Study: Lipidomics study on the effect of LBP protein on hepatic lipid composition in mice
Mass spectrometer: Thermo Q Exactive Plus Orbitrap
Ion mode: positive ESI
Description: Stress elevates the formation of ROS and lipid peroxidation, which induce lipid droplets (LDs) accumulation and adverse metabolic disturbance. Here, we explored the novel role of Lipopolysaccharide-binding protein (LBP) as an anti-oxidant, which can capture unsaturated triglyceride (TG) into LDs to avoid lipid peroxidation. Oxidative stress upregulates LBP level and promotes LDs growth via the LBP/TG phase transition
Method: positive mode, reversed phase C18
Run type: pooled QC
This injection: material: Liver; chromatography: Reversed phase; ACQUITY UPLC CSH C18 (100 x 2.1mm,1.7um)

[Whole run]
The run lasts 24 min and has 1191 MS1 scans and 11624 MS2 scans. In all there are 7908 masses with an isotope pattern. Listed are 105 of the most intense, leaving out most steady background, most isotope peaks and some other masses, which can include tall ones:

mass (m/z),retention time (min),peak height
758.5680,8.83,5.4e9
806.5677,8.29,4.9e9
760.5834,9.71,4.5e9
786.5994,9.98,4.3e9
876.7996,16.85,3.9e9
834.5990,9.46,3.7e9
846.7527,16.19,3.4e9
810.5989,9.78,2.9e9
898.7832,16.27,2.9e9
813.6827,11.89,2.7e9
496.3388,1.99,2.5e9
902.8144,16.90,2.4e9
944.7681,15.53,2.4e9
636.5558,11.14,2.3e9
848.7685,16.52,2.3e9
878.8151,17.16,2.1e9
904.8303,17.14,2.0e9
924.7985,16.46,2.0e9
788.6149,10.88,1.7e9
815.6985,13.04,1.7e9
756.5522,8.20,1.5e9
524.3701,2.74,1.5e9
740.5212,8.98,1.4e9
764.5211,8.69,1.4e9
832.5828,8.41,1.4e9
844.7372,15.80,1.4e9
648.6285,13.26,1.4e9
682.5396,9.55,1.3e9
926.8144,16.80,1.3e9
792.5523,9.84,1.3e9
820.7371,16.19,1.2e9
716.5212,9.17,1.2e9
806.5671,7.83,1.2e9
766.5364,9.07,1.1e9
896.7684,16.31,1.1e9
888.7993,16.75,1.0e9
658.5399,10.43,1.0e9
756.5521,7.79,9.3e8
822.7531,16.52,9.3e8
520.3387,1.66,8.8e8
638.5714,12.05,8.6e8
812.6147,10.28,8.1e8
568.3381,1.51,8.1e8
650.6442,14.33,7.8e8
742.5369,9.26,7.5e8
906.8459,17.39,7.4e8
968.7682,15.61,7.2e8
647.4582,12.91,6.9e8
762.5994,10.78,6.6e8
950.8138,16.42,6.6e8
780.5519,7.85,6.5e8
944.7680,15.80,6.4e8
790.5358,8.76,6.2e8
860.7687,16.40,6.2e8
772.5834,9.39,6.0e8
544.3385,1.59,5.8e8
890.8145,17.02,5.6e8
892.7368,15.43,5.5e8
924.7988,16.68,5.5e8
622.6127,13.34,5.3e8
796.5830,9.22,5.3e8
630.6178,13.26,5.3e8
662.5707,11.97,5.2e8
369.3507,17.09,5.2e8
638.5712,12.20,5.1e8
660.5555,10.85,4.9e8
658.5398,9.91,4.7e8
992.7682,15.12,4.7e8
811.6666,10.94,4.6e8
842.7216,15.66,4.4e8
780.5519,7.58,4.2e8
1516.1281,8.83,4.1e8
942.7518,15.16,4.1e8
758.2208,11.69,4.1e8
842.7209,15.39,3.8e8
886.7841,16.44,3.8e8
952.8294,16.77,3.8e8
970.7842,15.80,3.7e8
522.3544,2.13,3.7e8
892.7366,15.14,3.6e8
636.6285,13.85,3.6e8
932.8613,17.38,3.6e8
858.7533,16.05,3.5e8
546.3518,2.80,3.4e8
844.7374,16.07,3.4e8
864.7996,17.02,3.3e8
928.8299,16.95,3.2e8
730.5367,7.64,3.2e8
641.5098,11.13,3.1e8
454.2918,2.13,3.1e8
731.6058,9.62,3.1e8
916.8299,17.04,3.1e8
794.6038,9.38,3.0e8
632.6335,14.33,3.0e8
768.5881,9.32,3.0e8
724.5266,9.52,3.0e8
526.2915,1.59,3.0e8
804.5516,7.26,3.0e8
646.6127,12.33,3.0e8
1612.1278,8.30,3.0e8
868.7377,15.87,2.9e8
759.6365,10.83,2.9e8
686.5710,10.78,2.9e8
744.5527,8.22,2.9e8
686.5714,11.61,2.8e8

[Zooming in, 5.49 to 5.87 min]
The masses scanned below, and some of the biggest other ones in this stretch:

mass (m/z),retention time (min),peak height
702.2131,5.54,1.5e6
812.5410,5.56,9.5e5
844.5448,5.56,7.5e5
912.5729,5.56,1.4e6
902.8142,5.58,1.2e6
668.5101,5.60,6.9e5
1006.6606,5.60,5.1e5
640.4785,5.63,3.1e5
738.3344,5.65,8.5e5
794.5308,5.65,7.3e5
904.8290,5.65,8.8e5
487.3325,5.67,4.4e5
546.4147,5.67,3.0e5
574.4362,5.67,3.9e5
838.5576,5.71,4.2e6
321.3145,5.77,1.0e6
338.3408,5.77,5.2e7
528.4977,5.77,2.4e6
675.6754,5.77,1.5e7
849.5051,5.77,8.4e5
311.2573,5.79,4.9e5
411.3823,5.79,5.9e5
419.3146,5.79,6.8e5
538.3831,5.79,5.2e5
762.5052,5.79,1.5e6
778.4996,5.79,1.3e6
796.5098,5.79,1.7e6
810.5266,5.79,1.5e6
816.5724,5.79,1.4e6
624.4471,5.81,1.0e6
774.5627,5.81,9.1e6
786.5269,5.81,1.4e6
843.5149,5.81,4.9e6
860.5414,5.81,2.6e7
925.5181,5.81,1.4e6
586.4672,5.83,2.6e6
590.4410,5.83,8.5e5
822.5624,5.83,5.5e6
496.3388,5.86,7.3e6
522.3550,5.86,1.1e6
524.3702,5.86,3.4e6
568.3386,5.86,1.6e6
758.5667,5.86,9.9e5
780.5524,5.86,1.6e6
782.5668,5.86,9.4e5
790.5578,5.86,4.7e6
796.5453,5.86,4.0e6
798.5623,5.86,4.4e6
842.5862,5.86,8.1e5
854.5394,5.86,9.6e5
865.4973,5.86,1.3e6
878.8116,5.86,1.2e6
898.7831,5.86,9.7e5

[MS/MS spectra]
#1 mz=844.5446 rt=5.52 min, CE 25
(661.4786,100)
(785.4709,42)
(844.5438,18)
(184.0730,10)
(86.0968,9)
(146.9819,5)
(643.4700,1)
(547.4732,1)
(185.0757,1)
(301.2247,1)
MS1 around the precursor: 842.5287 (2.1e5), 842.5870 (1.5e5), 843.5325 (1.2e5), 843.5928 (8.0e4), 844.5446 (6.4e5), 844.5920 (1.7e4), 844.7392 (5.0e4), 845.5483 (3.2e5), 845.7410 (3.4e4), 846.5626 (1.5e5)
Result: Probably PC 38:6;O, C46H80NO9P, as [M+Na]+.
Peak formulas, by exact mass:
  844.5438 C46H80NNaO9P+ (precursor)
  146.9819 C2H5NaO4P+
  86.0968 C5H12N+

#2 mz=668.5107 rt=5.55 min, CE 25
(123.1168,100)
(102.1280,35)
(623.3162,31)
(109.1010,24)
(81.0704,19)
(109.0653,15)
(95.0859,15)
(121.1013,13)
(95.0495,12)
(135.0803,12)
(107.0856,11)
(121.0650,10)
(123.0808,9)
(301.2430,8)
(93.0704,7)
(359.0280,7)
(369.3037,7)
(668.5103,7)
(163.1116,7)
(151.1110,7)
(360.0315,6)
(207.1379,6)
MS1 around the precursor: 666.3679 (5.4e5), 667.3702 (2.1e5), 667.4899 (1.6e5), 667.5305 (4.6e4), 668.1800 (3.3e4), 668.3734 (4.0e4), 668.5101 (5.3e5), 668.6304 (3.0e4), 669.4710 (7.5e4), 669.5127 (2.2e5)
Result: Small ions: 123.1168 C9H15+, 123.0808 C8H11O+, 121.1013 C9H13+, 121.0650 C8H9O+, 109.1010 C8H13+, 109.0653 C7H9O+, 107.0856 C8H11+, 102.1280 C6H16N+, 95.0859 C7H11+, 95.0495 C6H7O+, 93.0704 C7H9+, 81.0704 C6H9+.

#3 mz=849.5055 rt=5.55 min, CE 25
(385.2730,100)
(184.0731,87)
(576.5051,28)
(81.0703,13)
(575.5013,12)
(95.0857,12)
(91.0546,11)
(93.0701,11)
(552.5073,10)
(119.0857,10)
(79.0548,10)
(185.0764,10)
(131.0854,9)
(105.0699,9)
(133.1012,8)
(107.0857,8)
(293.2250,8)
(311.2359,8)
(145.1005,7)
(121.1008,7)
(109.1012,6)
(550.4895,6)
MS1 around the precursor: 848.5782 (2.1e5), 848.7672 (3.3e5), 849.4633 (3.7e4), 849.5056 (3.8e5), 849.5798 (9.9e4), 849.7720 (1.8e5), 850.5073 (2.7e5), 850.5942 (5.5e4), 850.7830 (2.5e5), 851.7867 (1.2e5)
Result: Small ions: 133.1012 C10H13+, 131.0854 C10H11+, 121.1008 C9H13+, 119.0857 C9H11+, 109.1012 C8H13+, 107.0857 C8H11+, 105.0699 C8H9+, 95.0857 C7H11+, 93.0701 C7H9+, 91.0546 C7H7+, 81.0703 C6H9+, 79.0548 C6H7+.

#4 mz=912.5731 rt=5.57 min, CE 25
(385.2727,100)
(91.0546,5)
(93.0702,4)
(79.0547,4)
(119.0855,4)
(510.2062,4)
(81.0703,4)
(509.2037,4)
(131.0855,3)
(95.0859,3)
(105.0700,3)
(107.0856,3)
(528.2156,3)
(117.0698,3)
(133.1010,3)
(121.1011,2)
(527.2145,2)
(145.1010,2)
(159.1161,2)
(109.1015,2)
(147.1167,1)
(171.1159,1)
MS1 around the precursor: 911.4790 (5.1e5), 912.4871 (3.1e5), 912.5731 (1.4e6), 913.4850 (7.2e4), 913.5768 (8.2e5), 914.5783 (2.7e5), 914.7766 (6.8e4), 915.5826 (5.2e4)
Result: Ion formula probably C52H83NO10P+.
Peak formulas, by exact mass:
  385.2727 C18H42O6P+
  119.0855 C9H11+
  93.0702 C7H9+
  91.0546 C7H7+
  79.0547 C6H7+

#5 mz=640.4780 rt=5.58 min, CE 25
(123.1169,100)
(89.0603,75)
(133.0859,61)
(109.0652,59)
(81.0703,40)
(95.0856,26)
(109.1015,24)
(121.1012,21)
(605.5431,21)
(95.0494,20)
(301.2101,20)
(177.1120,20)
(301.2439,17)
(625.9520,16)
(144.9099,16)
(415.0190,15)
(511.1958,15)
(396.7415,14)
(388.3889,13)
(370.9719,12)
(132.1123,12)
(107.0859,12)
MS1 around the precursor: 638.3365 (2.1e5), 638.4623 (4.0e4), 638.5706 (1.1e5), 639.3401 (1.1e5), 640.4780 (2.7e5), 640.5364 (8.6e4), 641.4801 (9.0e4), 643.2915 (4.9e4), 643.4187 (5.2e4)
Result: C36H66NO8+; most likely C36H62O8 as [M+NH4]+. No structure assigned. A better scan would help confirm this.
Peak formulas, by exact mass:
  123.1169 C9H15+
  121.1012 C9H13+
  109.1015 C8H13+
  109.0652 C7H9O+
  107.0859 C8H11+
  95.0856 C7H11+
  95.0494 C6H7O+
  81.0703 C6H9+

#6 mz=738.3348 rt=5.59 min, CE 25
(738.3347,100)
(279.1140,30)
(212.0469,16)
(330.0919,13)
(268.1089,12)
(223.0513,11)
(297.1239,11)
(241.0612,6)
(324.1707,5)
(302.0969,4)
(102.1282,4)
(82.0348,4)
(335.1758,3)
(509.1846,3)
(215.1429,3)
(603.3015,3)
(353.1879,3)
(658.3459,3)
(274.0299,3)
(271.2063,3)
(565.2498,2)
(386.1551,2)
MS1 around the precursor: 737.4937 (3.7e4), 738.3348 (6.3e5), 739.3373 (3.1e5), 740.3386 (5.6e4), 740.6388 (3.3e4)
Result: Small ions: 102.1282 C6H16N+. Candidate ion formulas, none certain: C40H49N3NaO9+, score 0.41.

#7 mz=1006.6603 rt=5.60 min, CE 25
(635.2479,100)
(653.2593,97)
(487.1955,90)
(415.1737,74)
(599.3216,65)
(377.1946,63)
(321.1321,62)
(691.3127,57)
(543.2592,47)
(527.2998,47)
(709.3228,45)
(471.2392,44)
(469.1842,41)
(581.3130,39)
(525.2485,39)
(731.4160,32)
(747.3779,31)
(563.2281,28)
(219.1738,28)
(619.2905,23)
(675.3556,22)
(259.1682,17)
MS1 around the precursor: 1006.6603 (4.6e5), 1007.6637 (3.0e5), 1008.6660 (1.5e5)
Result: Unassigned.

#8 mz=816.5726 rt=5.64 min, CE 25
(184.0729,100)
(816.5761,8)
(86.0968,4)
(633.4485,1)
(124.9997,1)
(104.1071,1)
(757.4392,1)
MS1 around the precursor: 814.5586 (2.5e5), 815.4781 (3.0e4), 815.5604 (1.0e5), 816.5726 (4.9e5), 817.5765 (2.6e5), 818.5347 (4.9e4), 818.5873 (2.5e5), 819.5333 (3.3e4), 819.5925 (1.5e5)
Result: Ion formula probably C44H83NO10P+. Class: Glycerophospholipids.
Peak formulas, by exact mass:
  816.5761 C44H83NO10P+ (precursor)
  184.0729 C5H15NO4P+
  86.0968 C5H12N+

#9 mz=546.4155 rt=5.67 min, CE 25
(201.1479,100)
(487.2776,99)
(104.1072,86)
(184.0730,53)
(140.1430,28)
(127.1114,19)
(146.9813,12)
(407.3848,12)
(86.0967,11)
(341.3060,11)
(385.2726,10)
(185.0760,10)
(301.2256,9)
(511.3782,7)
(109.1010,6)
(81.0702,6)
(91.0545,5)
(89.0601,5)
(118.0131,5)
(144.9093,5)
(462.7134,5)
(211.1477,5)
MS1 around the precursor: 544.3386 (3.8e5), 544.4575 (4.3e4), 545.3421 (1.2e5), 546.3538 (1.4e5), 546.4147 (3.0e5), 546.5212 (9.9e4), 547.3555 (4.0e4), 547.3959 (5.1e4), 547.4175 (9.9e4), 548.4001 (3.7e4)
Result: The ion is best explained as C33H56NO5+.
Peak formulas, by exact mass:
  511.3782 C33H51O4+ (loss of H2O + NH3)
  341.3060 C21H41O3+
  211.1477 C16H19+
  140.1430 C9H18N+
  127.1114 C8H15O+
  118.0131 C3H4NO4+
  109.1010 C8H13+
  104.1072 C5H14NO+
  91.0545 C7H7+
  86.0967 C5H12N+
  81.0702 C6H9+

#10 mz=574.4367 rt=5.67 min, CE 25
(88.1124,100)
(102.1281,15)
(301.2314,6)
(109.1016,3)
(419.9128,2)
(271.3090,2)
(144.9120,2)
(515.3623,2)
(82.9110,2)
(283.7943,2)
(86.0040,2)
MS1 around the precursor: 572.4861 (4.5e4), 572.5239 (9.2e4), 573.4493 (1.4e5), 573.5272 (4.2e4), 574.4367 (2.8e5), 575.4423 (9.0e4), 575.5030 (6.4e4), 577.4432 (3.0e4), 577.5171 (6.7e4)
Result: Small ions: 102.1281 C6H16N+, 88.1124 C5H14N+.

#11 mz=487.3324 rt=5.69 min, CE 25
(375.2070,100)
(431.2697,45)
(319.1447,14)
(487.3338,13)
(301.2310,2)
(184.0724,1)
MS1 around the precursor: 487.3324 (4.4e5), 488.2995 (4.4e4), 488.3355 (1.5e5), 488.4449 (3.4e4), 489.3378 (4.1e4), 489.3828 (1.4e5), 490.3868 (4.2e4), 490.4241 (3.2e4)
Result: Candidate ion formulas, none certain: C32H43N2O2+, score 0.12.

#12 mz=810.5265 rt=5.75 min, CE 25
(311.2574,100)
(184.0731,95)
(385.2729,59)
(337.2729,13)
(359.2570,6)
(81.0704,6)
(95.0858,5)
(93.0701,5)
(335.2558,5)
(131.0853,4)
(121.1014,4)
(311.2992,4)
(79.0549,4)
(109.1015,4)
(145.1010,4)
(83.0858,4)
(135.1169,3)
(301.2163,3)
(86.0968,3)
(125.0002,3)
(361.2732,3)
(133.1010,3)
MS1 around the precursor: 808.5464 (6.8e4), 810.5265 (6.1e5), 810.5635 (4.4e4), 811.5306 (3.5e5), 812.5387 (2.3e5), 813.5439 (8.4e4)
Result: [M+H]+ of PS 38:5, C44H76NO10P.
Peak formulas, by exact mass:
  311.2574 C19H35O3+
  184.0731 C5H15NO4P+
  131.0853 C10H11+
  121.1014 C9H13+
  95.0858 C7H11+
  93.0701 C7H9+
  81.0704 C6H9+

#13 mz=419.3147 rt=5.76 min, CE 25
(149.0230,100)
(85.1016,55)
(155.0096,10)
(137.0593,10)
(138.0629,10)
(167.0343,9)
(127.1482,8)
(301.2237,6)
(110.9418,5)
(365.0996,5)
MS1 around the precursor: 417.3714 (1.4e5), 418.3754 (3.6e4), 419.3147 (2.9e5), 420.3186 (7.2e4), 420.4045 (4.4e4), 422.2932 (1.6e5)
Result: C26H43O4+; most likely C26H42O4 as [M+H]+. No structure assigned.
Peak formulas, by exact mass:
  167.0343 C8H7O4+
  149.0230 C8H5O3+
  137.0593 C8H9O2+
  127.1482 C9H19+
  85.1016 C6H13+

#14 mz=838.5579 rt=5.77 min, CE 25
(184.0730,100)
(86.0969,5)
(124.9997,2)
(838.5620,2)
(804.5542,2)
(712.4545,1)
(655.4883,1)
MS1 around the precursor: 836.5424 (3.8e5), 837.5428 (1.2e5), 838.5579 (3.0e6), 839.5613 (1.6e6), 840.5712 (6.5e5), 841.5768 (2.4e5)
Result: Composition C46H81NO10P+; not identified further. Class: Glycerophospholipids.
Peak formulas, by exact mass:
  838.5620 C46H81NO10P+ (precursor)
  184.0730 C5H15NO4P+
  86.0969 C5H12N+

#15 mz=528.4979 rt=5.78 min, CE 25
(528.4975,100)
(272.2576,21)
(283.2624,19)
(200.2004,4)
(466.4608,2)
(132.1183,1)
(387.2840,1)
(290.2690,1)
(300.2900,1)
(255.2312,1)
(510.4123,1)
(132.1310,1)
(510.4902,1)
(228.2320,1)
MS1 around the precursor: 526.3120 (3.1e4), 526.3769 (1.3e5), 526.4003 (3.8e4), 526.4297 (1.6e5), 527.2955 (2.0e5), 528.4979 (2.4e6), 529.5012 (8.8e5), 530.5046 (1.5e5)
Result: Ion formula probably C32H66NO4+.

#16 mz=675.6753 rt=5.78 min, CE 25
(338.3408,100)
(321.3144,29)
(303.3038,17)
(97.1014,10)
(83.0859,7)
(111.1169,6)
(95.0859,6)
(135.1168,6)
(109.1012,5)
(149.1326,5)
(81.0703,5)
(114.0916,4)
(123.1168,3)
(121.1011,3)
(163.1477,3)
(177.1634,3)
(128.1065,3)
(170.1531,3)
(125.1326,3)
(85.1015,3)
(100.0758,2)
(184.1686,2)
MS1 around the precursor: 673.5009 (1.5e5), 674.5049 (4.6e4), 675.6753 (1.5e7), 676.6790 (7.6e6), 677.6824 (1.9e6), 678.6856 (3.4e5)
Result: Composition C44H87N2O2+; not identified further.

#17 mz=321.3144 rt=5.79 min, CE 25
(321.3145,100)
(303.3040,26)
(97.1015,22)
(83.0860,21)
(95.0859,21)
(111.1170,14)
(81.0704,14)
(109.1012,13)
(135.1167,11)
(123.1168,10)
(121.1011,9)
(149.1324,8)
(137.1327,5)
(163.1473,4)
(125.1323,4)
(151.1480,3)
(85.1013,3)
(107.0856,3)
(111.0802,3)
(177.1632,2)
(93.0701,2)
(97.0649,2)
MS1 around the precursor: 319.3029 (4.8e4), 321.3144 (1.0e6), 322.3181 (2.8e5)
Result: Composition C22H41O+; not identified further. Class: Fatty Acyls.
Peak formulas, by exact mass:
  321.3145 C22H41O+ (precursor)
  303.3040 C22H39+ (loss of H2O)
  177.1632 C13H21+
  151.1480 C11H19+
  149.1324 C11H17+
  137.1327 C10H17+
  135.1167 C10H15+
  125.1323 C9H17+
  123.1168 C9H15+
  121.1011 C9H13+
  111.1170 C8H15+
  111.0802 C7H11O+
  109.1012 C8H13+
  107.0856 C8H11+
  97.1015 C7H13+
  97.0649 C6H9O+
  95.0859 C7H11+
  93.0701 C7H9+
  85.1013 C6H13+
  83.0860 C6H11+
  81.0704 C6H9+

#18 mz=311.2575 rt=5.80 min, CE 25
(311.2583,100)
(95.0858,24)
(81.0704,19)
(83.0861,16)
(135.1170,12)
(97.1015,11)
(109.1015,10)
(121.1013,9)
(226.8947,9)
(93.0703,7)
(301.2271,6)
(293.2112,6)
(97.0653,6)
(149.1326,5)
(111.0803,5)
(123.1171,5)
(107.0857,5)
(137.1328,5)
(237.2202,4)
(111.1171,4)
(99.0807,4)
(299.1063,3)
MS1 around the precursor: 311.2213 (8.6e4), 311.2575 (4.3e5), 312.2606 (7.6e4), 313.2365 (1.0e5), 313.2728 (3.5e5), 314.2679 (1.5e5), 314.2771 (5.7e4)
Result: Comes out with scan 12, whose fragments include this mass, so it may be a piece broken off in the ion source. Going by this scan only: Composition C19H35O3+; not identified further.
Peak formulas, by exact mass:
  311.2583 C19H35O3+ (precursor)
  149.1326 C11H17+
  137.1328 C10H17+
  135.1170 C10H15+
  123.1171 C9H15+
  121.1013 C9H13+
  111.1171 C8H15+
  111.0803 C7H11O+
  109.1015 C8H13+
  107.0857 C8H11+
  99.0807 C6H11O+
  97.1015 C7H13+
  97.0653 C6H9O+
  95.0858 C7H11+
  93.0703 C7H9+
  83.0861 C6H11+
  81.0704 C6H9+

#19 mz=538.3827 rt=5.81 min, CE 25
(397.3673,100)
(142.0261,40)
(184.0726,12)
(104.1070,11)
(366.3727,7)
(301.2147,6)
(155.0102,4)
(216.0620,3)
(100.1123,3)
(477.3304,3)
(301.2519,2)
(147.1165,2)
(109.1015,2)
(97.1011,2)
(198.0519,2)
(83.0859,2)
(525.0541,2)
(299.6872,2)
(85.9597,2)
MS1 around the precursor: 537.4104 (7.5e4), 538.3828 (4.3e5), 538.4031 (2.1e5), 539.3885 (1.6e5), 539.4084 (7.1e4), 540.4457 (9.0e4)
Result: Ion formula probably C27H57NO7P+. A better scan would help confirm this.
Peak formulas, by exact mass:
  397.3673 C25H49O3+
  366.3727 C24H48NO+
  155.0102 C3H8O5P+
  142.0261 C2H9NO4P+
  104.1070 C5H14NO+

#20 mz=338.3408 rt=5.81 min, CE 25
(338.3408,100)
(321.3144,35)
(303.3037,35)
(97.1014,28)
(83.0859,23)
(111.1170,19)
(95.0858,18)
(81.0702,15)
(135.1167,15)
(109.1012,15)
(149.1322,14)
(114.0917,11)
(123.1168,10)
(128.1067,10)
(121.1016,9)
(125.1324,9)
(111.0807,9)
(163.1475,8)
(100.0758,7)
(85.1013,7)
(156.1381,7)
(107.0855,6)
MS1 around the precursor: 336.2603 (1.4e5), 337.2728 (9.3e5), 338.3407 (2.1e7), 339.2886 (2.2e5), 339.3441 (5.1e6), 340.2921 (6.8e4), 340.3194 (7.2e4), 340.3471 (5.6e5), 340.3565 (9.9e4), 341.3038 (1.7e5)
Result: Composition C22H44NO+; not identified further. Class: Fatty Acyls.
Peak formulas, by exact mass:
  338.3408 C22H44NO+ (precursor)
  156.1381 C9H18NO+
  149.1322 C11H17+
  135.1167 C10H15+
  128.1067 C7H14NO+
  125.1324 C9H17+
  123.1168 C9H15+
  121.1016 C9H13+
  114.0917 C6H12NO+
  111.1170 C8H15+
  111.0807 C7H11O+
  109.1012 C8H13+
  107.0855 C8H11+
  100.0758 C5H10NO+
  97.1014 C7H13+
  95.0858 C7H11+
  85.1013 C6H13+
  83.0859 C6H11+
  81.0702 C6H9+

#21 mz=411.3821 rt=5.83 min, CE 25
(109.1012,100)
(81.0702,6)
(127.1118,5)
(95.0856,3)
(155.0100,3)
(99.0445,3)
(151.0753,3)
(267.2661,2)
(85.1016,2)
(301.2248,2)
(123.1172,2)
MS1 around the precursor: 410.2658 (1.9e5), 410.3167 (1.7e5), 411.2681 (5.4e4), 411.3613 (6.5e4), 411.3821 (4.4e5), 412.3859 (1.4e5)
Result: Composition C26H51O3+; not identified further.
Peak formulas, by exact mass:
  127.1118 C8H15O+
  109.1012 C8H13+
  81.0702 C6H9+

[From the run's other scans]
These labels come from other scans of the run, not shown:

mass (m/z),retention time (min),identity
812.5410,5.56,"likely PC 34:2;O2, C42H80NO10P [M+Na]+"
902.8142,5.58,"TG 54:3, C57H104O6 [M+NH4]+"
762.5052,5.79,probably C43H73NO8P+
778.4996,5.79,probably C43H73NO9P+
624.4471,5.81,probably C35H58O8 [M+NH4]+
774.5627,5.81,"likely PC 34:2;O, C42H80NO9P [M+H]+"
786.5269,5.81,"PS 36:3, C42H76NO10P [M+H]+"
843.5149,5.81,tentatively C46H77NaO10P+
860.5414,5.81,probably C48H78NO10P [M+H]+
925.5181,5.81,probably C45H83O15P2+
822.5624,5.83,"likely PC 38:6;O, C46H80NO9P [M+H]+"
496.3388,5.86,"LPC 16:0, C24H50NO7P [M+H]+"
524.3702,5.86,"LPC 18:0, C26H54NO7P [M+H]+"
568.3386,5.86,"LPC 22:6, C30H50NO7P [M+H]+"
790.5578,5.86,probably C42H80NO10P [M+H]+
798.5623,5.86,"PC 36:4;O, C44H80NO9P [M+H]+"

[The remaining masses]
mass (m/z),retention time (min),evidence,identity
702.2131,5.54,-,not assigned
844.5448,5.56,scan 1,"likely PC 38:6;O, C46H80NO9P [M+Na]+"
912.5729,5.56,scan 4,tentatively C52H83NO10P+
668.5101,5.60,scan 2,not assigned
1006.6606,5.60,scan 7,not assigned
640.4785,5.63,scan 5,probably C36H62O8 [M+NH4]+
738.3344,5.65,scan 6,not assigned
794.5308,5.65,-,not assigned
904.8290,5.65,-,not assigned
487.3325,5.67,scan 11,not assigned
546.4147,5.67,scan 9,C33H56NO5+
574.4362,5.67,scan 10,not assigned
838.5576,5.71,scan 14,C46H81NO10P+
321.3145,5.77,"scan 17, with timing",probably [M+H-NH3]+ of the molecule that gives 338.3408 (C22H43NO)
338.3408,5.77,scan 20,"C22H44NO+, which with 675.6754 and 321.3145 fits [M+H]+ of C22H43NO"
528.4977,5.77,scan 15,tentatively C32H66NO4+
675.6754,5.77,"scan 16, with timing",probably [2M+H]+ of the molecule that gives 338.3408 (C22H43NO)
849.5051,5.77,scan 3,not assigned
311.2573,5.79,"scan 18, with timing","C19H35O3+, probably an in-source fragment of the molecule that gives 810.5266 (PS 38:5)"
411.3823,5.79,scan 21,C26H51O3+
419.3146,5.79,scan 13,probably C26H42O4 [M+H]+
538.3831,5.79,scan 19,tentatively C27H57NO7P+
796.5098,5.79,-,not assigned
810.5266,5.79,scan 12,"PS 38:5, C44H76NO10P [M+H]+"
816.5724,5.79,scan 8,tentatively C44H83NO10P+
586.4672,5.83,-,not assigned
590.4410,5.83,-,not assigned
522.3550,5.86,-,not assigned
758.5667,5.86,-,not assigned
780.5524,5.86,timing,probably [M+H-H2O]+ of the molecule that gives 798.5623 (PC 36:4;O)
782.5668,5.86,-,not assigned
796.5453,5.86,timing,probably [M+Na]+ of the molecule that gives 774.5627 (likely PC 34:2;O)
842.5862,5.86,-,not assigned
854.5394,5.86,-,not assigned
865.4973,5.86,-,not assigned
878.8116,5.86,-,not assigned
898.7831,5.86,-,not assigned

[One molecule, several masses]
- At 5.77 min, 3 masses probably come from one molecule, C22H43NO: 338.3408 [M+H]+, 675.6754 [2M+H]+ and 321.3145 [M+H-NH3]+.
- At 5.79 min, 2 masses probably come from one molecule, PS 38:5 (C44H76NO10P): 810.5266 [M+H]+ and 311.2573 fragment.
- At 5.81 min, 2 masses probably come from one molecule, likely PC 34:2;O (C42H80NO9P): 774.5627 [M+H]+ and 796.5453 [M+Na]+.
- At 5.86 min, 2 masses probably come from one molecule, PC 36:4;O (C44H80NO9P): 798.5623 [M+H]+ and 780.5524 [M+H-H2O]+.